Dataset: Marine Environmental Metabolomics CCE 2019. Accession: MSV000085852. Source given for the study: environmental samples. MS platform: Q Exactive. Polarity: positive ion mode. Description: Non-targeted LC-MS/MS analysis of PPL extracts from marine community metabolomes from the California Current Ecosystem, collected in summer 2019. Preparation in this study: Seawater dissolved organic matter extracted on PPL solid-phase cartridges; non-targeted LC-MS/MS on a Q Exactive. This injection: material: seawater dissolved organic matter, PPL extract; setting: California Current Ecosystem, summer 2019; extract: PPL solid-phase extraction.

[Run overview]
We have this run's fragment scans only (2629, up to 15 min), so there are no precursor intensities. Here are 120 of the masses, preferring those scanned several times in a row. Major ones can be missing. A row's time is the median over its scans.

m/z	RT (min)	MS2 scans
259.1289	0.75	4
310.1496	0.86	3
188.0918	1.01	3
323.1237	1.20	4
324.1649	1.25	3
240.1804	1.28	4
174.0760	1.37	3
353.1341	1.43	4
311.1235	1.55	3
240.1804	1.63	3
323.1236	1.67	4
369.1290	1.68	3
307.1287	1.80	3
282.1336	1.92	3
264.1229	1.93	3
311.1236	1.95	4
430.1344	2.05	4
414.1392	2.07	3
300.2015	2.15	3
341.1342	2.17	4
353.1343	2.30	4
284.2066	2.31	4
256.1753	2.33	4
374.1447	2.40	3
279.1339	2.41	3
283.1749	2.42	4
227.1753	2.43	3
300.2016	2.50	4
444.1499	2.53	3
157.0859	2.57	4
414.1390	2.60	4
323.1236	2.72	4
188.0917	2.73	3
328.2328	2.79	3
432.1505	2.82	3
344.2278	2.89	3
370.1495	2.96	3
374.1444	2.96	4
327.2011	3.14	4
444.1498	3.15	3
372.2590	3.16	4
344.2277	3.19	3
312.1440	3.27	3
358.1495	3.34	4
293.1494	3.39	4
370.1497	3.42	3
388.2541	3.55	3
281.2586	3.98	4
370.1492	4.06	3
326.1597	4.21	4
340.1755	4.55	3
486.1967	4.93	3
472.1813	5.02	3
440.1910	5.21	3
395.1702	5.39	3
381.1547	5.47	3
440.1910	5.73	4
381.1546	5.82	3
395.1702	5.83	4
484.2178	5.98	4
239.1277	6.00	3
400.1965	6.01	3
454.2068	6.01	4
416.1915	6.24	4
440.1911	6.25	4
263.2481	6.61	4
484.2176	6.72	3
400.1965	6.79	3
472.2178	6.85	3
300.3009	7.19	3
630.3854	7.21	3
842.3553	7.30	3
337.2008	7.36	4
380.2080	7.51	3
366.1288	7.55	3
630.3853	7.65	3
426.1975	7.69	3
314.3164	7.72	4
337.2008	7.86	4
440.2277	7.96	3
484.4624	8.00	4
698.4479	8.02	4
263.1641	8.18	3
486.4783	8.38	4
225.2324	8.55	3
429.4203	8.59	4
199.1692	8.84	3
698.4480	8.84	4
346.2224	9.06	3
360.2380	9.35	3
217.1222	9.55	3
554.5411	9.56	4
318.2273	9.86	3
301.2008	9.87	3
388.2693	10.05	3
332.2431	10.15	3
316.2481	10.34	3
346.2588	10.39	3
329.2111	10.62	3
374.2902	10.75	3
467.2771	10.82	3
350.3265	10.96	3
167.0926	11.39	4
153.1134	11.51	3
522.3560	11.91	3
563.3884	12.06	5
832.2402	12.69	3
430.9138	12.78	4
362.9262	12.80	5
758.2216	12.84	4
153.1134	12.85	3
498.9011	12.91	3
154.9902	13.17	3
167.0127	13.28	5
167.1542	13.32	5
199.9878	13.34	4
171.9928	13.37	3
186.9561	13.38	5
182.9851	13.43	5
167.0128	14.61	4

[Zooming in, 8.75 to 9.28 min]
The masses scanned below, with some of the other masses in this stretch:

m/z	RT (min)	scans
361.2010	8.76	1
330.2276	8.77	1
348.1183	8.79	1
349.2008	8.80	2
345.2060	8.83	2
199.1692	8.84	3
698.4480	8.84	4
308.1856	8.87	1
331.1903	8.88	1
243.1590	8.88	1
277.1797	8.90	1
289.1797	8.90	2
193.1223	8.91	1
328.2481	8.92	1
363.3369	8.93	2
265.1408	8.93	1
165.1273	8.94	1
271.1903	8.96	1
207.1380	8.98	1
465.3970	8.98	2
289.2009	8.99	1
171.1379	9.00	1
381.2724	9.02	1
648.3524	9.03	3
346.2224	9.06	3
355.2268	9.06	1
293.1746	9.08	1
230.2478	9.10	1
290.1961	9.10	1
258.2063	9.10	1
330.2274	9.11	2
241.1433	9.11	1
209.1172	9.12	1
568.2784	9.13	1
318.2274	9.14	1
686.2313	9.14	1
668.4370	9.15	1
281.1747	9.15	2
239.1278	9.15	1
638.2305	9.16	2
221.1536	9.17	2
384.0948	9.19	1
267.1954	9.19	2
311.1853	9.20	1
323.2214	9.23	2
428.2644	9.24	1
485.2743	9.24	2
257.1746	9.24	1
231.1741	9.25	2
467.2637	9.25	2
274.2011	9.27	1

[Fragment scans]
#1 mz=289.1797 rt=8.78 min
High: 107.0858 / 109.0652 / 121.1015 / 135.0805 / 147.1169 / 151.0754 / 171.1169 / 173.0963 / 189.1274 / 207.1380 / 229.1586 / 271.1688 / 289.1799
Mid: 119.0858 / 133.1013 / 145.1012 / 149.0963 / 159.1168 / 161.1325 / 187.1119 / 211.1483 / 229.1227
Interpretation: The ion is C18H25O3+. Confidence 1.00.
Peak formulas, by exact mass: 107.0858 = C8H11+; 109.0652 = C7H9O+; 119.0858 = C9H11+; 135.0805 = C9H11O+; 145.1012 = C11H13+; 147.1169 = C11H15+; 149.0963 = C10H13O+; 151.0754 = C9H11O2+; 159.1168 = C12H15+; 161.1325 = C12H17+; 171.1169 = C13H15+; 173.0963 = C12H13O+; 187.1119 = C13H15O+; 189.1274 = C13H17O+; 207.1380 = C13H19O2+; 211.1483 = C16H19+; 229.1227 = C15H17O2+; 229.1586 = C16H21O+; 289.1799 = precursor

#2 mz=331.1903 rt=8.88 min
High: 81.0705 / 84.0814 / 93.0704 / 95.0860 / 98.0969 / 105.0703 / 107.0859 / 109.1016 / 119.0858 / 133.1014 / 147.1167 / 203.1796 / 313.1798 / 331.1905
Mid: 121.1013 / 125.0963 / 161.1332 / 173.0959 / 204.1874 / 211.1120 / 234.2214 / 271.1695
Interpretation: Losses from the precursor: H2O to 313.1798, C2H4O2 to 271.1695. By mass alone: 161.1332 C12H17+, 125.0963 C8H13O+, 119.0858 C9H11+, 109.1016 C8H13+, 107.0859 C8H11+, 105.0703 C8H9+, 98.0969 C6H12N+, 95.0860 C7H11+, 93.0704 C7H9+, 84.0814 C5H10N+, 81.0705 C6H9+. Possible markers: 84.0814 (lysine or pipecolate immonium).

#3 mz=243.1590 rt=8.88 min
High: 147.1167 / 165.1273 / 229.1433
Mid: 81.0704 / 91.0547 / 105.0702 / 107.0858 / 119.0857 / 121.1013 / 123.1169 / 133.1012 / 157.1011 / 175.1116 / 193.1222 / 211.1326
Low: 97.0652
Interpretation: Tentatively the lipid FA 12:2;O2 methyl ester (C13H22O4, [M+H]+). Confidence 0.55.
Peak formulas, by exact mass: 81.0704 = C6H9+; 91.0547 = C7H7+; 97.0652 = C6H9O+; 105.0702 = C8H9+; 107.0858 = C8H11+; 119.0857 = C9H11+; 123.1169 = C9H15+; 147.1167 = C11H15+; 157.1011 = C12H13+; 165.1273 = C11H17O+; 175.1116 = C12H15O+; 193.1222 = C12H17O2+; 211.1326 = C12H19O3+; 229.1433 = C12H21O4+

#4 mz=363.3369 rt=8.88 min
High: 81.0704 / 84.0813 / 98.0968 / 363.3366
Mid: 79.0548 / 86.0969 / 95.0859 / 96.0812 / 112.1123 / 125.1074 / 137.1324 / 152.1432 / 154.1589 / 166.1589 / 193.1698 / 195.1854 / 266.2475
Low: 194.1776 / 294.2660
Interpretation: Ion formula probably C23H43N2O+. Confidence 0.59.
Peak formulas, by exact mass: 79.0548 = C6H7+; 81.0704 = C6H9+; 84.0813 = C5H10N+; 86.0969 = C5H12N+; 95.0859 = C7H11+; 96.0812 = C6H10N+; 98.0968 = C6H12N+; 112.1123 = C7H14N+; 125.1074 = C7H13N2+; 137.1324 = C10H17+; 152.1432 = C10H18N+; 154.1589 = C10H20N+; 166.1589 = C11H20N+; 193.1698 = C12H21N2+; 195.1854 = C12H23N2+; 363.3366 = precursor

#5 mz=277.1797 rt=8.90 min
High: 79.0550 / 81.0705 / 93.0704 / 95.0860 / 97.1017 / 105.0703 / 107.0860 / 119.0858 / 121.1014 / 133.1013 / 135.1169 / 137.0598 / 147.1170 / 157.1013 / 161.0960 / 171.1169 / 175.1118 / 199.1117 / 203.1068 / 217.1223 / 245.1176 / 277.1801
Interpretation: By mass alone: 171.1169 C13H15+, 157.1013 C12H13+, 147.1170 C11H15+, 135.1169 C10H15+, 119.0858 C9H11+, 107.0860 C8H11+, 105.0703 C8H9+, 97.1017 C7H13+, 95.0860 C7H11+, 93.0704 C7H9+, 81.0705 C6H9+.

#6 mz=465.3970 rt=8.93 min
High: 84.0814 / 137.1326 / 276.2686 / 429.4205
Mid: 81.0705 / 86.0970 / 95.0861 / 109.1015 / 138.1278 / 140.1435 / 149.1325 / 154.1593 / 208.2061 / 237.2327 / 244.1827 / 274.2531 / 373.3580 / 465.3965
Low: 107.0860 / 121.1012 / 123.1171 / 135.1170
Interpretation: Losses from the precursor: HCl to 429.4205. By mass alone: 154.1593 C10H20N+, 149.1325 C11H17+, 140.1435 C9H18N+, 138.1278 C9H16N+, 137.1326 C10H17+, 109.1015 C8H13+, 95.0861 C7H11+, 86.0970 C5H12N+, 84.0814 C5H10N+, 81.0705 C6H9+. Possible markers: 84.0814 (lysine or pipecolate immonium).

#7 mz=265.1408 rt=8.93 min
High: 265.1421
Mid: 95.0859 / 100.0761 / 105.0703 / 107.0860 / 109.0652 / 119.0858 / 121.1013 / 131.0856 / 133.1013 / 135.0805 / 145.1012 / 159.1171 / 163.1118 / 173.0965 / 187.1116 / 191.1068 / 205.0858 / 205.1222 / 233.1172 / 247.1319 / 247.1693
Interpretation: Elutes with scan 3, and the two masses fit one molecule, C13H22O4, as [M+H]+ there and [M+Na]+ here. The ion is then C13H22NaO4+.
Peak formulas, by exact mass: 95.0859 = C7H11+; 105.0703 = C8H9+; 107.0860 = C8H11+; 109.0652 = C7H9O+; 119.0858 = C9H11+; 131.0856 = C10H11+; 135.0805 = C9H11O+; 145.1012 = C11H13+; 159.1171 = C12H15+; 163.1118 = C11H15O+; 173.0965 = C12H13O+; 187.1116 = C13H15O+; 191.1068 = C12H15O2+; 205.1222 = C13H17O2+; 247.1319 = C13H20NaO3+; 265.1421 = precursor

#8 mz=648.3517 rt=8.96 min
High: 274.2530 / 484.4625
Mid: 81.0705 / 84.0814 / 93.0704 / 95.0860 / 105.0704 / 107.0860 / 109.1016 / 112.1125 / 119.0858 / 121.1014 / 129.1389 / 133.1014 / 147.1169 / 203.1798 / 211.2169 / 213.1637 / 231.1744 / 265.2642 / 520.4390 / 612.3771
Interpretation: Losses from the precursor: HCl to 612.3771. By mass alone: 147.1169 C11H15+, 129.1389 C7H17N2+, 119.0858 C9H11+, 112.1125 C7H14N+, 109.1016 C8H13+, 107.0860 C8H11+, 105.0704 C8H9+, 95.0860 C7H11+, 93.0704 C7H9+, 84.0814 C5H10N+, 81.0705 C6H9+. Possible markers: 84.0814 (lysine or pipecolate immonium).

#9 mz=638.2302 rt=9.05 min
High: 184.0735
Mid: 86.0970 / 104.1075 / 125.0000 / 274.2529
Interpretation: By mass alone: 104.1075 C5H14NO+, 86.0970 C5H12N+. Possible markers: 104.1075 (choline). Candidate ion formulas, none certain: C37H37NO7P+, score 0.19.

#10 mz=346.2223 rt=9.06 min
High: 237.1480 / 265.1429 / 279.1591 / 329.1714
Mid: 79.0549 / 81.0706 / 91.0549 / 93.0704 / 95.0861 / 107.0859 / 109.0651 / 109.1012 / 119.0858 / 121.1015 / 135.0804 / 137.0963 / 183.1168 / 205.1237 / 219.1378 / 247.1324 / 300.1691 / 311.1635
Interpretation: Ion formula probably C17H32NO6+. Confidence 0.60.
Peak formulas, by exact mass: 79.0549 = C6H7+; 81.0706 = C6H9+; 91.0549 = C7H7+; 93.0704 = C7H9+; 95.0861 = C7H11+; 107.0859 = C8H11+; 109.0651 = C7H9O+; 109.1012 = C8H13+; 119.0858 = C9H11+; 135.0804 = C9H11O+; 137.0963 = C9H13O+; 183.1168 = C14H15+; 219.1378 = C14H19O2+; 279.1591 = C16H23O4+

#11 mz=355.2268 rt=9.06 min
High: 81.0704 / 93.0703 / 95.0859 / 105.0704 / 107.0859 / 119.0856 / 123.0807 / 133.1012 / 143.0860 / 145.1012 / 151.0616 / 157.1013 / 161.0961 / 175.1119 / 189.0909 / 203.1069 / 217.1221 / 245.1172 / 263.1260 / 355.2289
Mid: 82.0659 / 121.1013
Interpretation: The ion is C23H31O3+. A better scan would help confirm this. Confidence 0.97.
Peak formulas, by exact mass: 81.0704 = C6H9+; 93.0703 = C7H9+; 95.0859 = C7H11+; 105.0704 = C8H9+; 107.0859 = C8H11+; 119.0856 = C9H11+; 123.0807 = C8H11O+; 143.0860 = C11H11+; 145.1012 = C11H13+; 157.1013 = C12H13+; 161.0961 = C11H13O+; 175.1119 = C12H15O+; 189.0909 = C12H13O2+; 203.1069 = C13H15O2+; 217.1221 = C14H17O2+; 245.1172 = C15H17O3+; 355.2289 = precursor

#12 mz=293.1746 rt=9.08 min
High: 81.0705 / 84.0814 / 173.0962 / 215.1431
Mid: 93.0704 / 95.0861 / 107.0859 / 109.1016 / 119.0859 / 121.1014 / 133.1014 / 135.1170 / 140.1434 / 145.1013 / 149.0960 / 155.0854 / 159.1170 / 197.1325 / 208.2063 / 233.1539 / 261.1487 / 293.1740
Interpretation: Losses from the precursor: CH4O to 261.1487, C2H4O2 to 233.1539. By mass alone: 173.0962 C12H13O+, 159.1170 C12H15+, 145.1013 C11H13+, 140.1434 C9H18N+, 135.1170 C10H15+, 119.0859 C9H11+, 109.1016 C8H13+, 107.0859 C8H11+, 95.0861 C7H11+, 93.0704 C7H9+, 84.0814 C5H10N+, 81.0705 C6H9+. Possible markers: 84.0814 (lysine or pipecolate immonium).

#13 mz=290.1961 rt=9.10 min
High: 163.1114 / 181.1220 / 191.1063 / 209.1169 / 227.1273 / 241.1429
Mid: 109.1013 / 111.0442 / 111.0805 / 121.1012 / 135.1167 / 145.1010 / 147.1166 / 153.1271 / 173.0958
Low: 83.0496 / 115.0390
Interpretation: C14H28NO5+; most likely C14H24O5 as [M+NH4]+. No structure assigned. Confidence 1.00.
Peak formulas, by exact mass: 83.0496 = C5H7O+; 109.1013 = C8H13+; 111.0442 = C6H7O2+; 111.0805 = C7H11O+; 115.0390 = C5H7O3+; 135.1167 = C10H15+; 145.1010 = C11H13+; 147.1166 = C11H15+; 153.1271 = C10H17O+; 163.1114 = C11H15O+; 173.0958 = C12H13O+; 181.1220 = C11H17O2+; 191.1063 = C12H15O2+; 209.1169 = C12H17O3+

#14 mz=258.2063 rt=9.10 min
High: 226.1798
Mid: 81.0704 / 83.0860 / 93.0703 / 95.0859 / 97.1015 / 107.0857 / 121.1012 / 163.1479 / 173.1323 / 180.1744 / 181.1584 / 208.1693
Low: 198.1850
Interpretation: C14H28NO3+; most likely C14H27NO3 as [M+H]+. No structure assigned. Confidence 0.99. Class: Fatty Acyls.
Possible structures for C14H27NO3 [M+H]+ (probability): COC(=O)CCCCCCCCCCCC(N)=O (in silico), p=0.09; 14-amino-14-oxotetradecanoic acid, NC(=O)CCCCCCCCCCCCC(=O)O (in silico), p=0.03; something else, p=0.88
Peak formulas, by exact mass: 81.0704 = C6H9+; 83.0860 = C6H11+; 93.0703 = C7H9+; 95.0859 = C7H11+; 97.1015 = C7H13+; 107.0857 = C8H11+; 163.1479 = C12H19+; 173.1323 = C13H17+; 180.1744 = C12H22N+; 181.1584 = C12H21O+; 198.1850 = C12H24NO+; 208.1693 = C13H22NO+

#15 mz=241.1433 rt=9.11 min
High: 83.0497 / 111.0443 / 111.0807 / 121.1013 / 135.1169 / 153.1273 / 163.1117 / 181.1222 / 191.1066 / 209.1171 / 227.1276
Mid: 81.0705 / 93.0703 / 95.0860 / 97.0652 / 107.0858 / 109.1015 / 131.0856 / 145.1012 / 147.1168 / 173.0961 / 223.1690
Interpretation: C13H21O4+; most likely C13H20O4 as [M+H]+. No structure assigned. Confidence 0.72.
Possible structures for C13H20O4 [M+H]+ (probability): methyl 7-(3-hydroxy-5-oxocyclopenten-1-yl)heptanoate, COC(=O)CCCCCCC1=CC(O)CC1=O, p=0.09; methyl 7-(2,5-dioxocyclopentyl)heptanoate, COC(=O)CCCCCCC1C(=O)CCC1=O, p=0.09; methyl 7-(2-methyl-5-oxo-2H-furan-4-yl)heptanoate, COC(=O)CCCCCCC1=CC(C)OC1=O, p=0.04; methyl 7-(4-hydroxy-5-oxocyclopenten-1-yl)heptanoate, COC(=O)CCCCCCC1=CCC(O)C1=O, p=0.04; something else, p=0.74
Peak formulas, by exact mass: 81.0705 = C6H9+; 83.0497 = C5H7O+; 93.0703 = C7H9+; 95.0860 = C7H11+; 97.0652 = C6H9O+; 107.0858 = C8H11+; 109.1015 = C8H13+; 111.0443 = C6H7O2+; 111.0807 = C7H11O+; 131.0856 = C10H11+; 135.1169 = C10H15+; 145.1012 = C11H13+; 147.1168 = C11H15+; 153.1273 = C10H17O+; 163.1117 = C11H15O+; 173.0961 = C12H13O+; 181.1222 = C11H17O2+; 191.1066 = C12H15O2+; 209.1171 = C12H17O3+; 227.1276 = C12H19O4+

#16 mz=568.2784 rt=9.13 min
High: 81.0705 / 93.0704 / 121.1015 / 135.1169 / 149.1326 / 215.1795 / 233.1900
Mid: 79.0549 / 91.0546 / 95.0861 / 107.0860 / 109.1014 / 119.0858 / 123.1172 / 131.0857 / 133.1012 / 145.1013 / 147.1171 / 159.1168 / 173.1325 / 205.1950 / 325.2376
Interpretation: Tentatively the lipid SQMG 16:3 (C25H42O11S, [M+NH4]+). Confidence 0.73.
Peak formulas, by exact mass: 79.0549 = C6H7+; 81.0705 = C6H9+; 91.0546 = C7H7+; 93.0704 = C7H9+; 95.0861 = C7H11+; 107.0860 = C8H11+; 109.1014 = C8H13+; 119.0858 = C9H11+; 123.1172 = C9H15+; 131.0857 = C10H11+; 135.1169 = C10H15+; 145.1013 = C11H13+; 147.1171 = C11H15+; 149.1326 = C11H17+; 159.1168 = C12H15+; 173.1325 = C13H17+; 205.1950 = C15H25+; 215.1795 = C16H23+; 233.1900 = C16H25O+; 325.2376 = C19H33O4+

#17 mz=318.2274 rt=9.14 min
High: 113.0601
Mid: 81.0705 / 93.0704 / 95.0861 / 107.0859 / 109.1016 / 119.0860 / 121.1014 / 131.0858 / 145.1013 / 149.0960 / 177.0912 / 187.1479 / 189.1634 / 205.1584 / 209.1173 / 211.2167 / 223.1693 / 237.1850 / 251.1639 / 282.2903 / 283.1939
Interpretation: Ion formula probably C16H32NO5+. Confidence 0.60.
Peak formulas, by exact mass: 81.0705 = C6H9+; 93.0704 = C7H9+; 95.0861 = C7H11+; 107.0859 = C8H11+; 109.1016 = C8H13+; 113.0601 = C6H9O2+; 119.0860 = C9H11+; 131.0858 = C10H11+; 145.1013 = C11H13+; 149.0960 = C10H13O+; 187.1479 = C14H19+; 189.1634 = C14H21+; 205.1584 = C14H21O+; 223.1693 = C14H23O2+; 237.1850 = C15H25O2+

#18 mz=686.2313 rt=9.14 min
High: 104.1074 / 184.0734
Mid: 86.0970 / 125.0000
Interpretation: By mass alone: 104.1074 C5H14NO+, 86.0970 C5H12N+. Possible markers: 104.1074 (choline).

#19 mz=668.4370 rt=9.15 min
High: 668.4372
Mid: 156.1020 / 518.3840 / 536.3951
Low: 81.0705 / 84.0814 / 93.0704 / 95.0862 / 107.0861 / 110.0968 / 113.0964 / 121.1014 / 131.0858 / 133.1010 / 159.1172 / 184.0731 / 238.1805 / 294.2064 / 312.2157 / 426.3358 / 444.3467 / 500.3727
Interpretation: Ion formula probably C36H62NO10+. Confidence 0.75.
Peak formulas, by exact mass: 81.0705 = C6H9+; 84.0814 = C5H10N+; 93.0704 = C7H9+; 95.0862 = C7H11+; 107.0861 = C8H11+; 110.0968 = C7H12N+; 113.0964 = C7H13O+; 131.0858 = C10H11+; 156.1020 = C8H14NO2+; 159.1172 = C12H15+; 238.1805 = C14H24NO2+; 294.2064 = C17H28NO3+; 518.3840 = C31H52NO5+; 536.3951 = C31H54NO6+; 668.4372 = precursor

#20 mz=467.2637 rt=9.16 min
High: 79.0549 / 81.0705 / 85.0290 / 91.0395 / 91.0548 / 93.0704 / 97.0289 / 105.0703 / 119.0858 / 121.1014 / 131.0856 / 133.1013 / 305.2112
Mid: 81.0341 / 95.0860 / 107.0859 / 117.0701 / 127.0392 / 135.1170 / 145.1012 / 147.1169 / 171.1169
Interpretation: Likely the lipid MGMG 16:4 (C25H40O9, [M+H-H2O]+). Confidence 0.77.
Peak formulas, by exact mass: 79.0549 = C6H7+; 81.0341 = C5H5O+; 81.0705 = C6H9+; 85.0290 = C4H5O2+; 91.0395 = C3H7O3+; 91.0548 = C7H7+; 93.0704 = C7H9+; 95.0860 = C7H11+; 97.0289 = C5H5O2+; 105.0703 = C8H9+; 107.0859 = C8H11+; 117.0701 = C9H9+; 119.0858 = C9H11+; 127.0392 = C6H7O3+; 131.0856 = C10H11+; 135.1170 = C10H15+; 145.1012 = C11H13+; 147.1169 = C11H15+; 171.1169 = C13H15+; 305.2112 = C19H29O3+

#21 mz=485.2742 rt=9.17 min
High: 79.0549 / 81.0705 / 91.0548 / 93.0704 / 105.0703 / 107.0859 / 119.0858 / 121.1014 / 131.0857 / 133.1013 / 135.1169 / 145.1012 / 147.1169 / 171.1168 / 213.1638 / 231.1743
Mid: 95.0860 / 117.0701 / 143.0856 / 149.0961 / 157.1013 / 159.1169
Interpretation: Tentatively the lipid MGMG 16:4 (C25H40O9, [M+H]+). Confidence 0.60.
Peak formulas, by exact mass: 79.0549 = C6H7+; 81.0705 = C6H9+; 91.0548 = C7H7+; 93.0704 = C7H9+; 95.0860 = C7H11+; 105.0703 = C8H9+; 107.0859 = C8H11+; 117.0701 = C9H9+; 119.0858 = C9H11+; 131.0857 = C10H11+; 135.1169 = C10H15+; 143.0856 = C11H11+; 145.1012 = C11H13+; 147.1169 = C11H15+; 149.0961 = C10H13O+; 157.1013 = C12H13+; 159.1169 = C12H15+; 171.1168 = C13H15+; 213.1638 = C16H21+; 231.1743 = C16H23O+

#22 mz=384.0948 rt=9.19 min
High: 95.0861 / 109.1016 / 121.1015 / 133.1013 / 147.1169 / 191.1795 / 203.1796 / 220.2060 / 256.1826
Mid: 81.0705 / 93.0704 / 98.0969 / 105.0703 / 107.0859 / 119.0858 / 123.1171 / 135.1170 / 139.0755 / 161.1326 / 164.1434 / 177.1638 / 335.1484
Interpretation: By mass alone: 161.1326 C12H17+, 147.1169 C11H15+, 135.1170 C10H15+, 123.1171 C9H15+, 119.0858 C9H11+, 109.1016 C8H13+, 107.0859 C8H11+, 105.0703 C8H9+, 98.0969 C6H12N+, 95.0861 C7H11+, 93.0704 C7H9+, 81.0705 C6H9+.

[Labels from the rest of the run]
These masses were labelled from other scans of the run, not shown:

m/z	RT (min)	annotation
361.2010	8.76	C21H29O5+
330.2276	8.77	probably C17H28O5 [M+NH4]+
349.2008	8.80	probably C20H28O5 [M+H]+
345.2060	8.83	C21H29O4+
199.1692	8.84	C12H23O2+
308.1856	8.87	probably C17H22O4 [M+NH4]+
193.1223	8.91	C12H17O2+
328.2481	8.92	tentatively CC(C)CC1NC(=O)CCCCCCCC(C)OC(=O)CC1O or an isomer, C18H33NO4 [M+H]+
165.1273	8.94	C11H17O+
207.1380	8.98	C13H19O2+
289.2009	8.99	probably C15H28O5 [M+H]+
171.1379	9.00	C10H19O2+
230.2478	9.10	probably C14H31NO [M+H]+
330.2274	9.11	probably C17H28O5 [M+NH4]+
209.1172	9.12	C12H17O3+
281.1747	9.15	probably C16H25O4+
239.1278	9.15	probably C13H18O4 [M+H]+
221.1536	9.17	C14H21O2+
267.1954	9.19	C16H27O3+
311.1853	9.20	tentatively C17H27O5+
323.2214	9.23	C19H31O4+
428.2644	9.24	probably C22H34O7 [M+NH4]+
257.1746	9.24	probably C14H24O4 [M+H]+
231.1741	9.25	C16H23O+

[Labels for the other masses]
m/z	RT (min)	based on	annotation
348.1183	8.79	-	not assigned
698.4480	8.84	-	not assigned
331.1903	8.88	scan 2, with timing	probably [M+H-H2O]+ of the molecule that gives 349.2008 (C20H28O5)
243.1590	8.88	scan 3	tentatively FA 12:2;O2 methyl ester, C13H22O4 [M+H]+
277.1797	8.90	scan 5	not assigned
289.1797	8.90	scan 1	C18H25O3+
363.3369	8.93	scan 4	tentatively C23H43N2O+
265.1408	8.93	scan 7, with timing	probably [M+Na]+ of the molecule that gives 243.1590 (tentatively FA 12:2;O2 methyl ester)
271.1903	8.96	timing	probably [M+H-H2O]+ of the molecule that gives 289.2009 (C15H28O5)
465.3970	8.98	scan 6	not assigned
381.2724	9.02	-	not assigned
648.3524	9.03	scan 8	not assigned
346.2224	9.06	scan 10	tentatively C17H32NO6+
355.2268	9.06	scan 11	probably C23H31O3+
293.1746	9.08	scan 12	not assigned
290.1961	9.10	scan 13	probably C14H24O5 [M+NH4]+
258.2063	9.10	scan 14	probably C14H27NO3 [M+H]+
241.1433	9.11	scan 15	probably C13H20O4 [M+H]+
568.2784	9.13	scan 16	tentatively SQMG 16:3, C25H42O11S [M+NH4]+
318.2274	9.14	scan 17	tentatively C16H32NO5+
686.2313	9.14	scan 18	not assigned
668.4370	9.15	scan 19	tentatively C36H62NO10+
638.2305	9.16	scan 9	not assigned
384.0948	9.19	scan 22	not assigned
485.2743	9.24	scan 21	tentatively MGMG 16:4, C25H40O9 [M+H]+
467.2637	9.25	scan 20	likely MGMG 16:4, C25H40O9 [M+H-H2O]+
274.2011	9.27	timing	probably [M+NH4]+ of the molecule that gives 257.1746 (C14H24O4)

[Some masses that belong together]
- At 8.80 min, 2 masses probably come from one molecule, C20H28O5: 349.2008 [M+H]+ and 331.1903 [M+H-H2O]+.
- At 8.88 min, 2 masses probably come from one molecule, tentatively FA 12:2;O2 methyl ester (C13H22O4): 243.1590 [M+H]+ and 265.1408 [M+Na]+.
- At 8.99 min, 2 masses probably come from one molecule, C15H28O5: 289.2009 [M+H]+ and 271.1903 [M+H-H2O]+.
- At 9.24 min, 2 masses probably come from one molecule, C14H24O4: 257.1746 [M+H]+ and 274.2011 [M+NH4]+.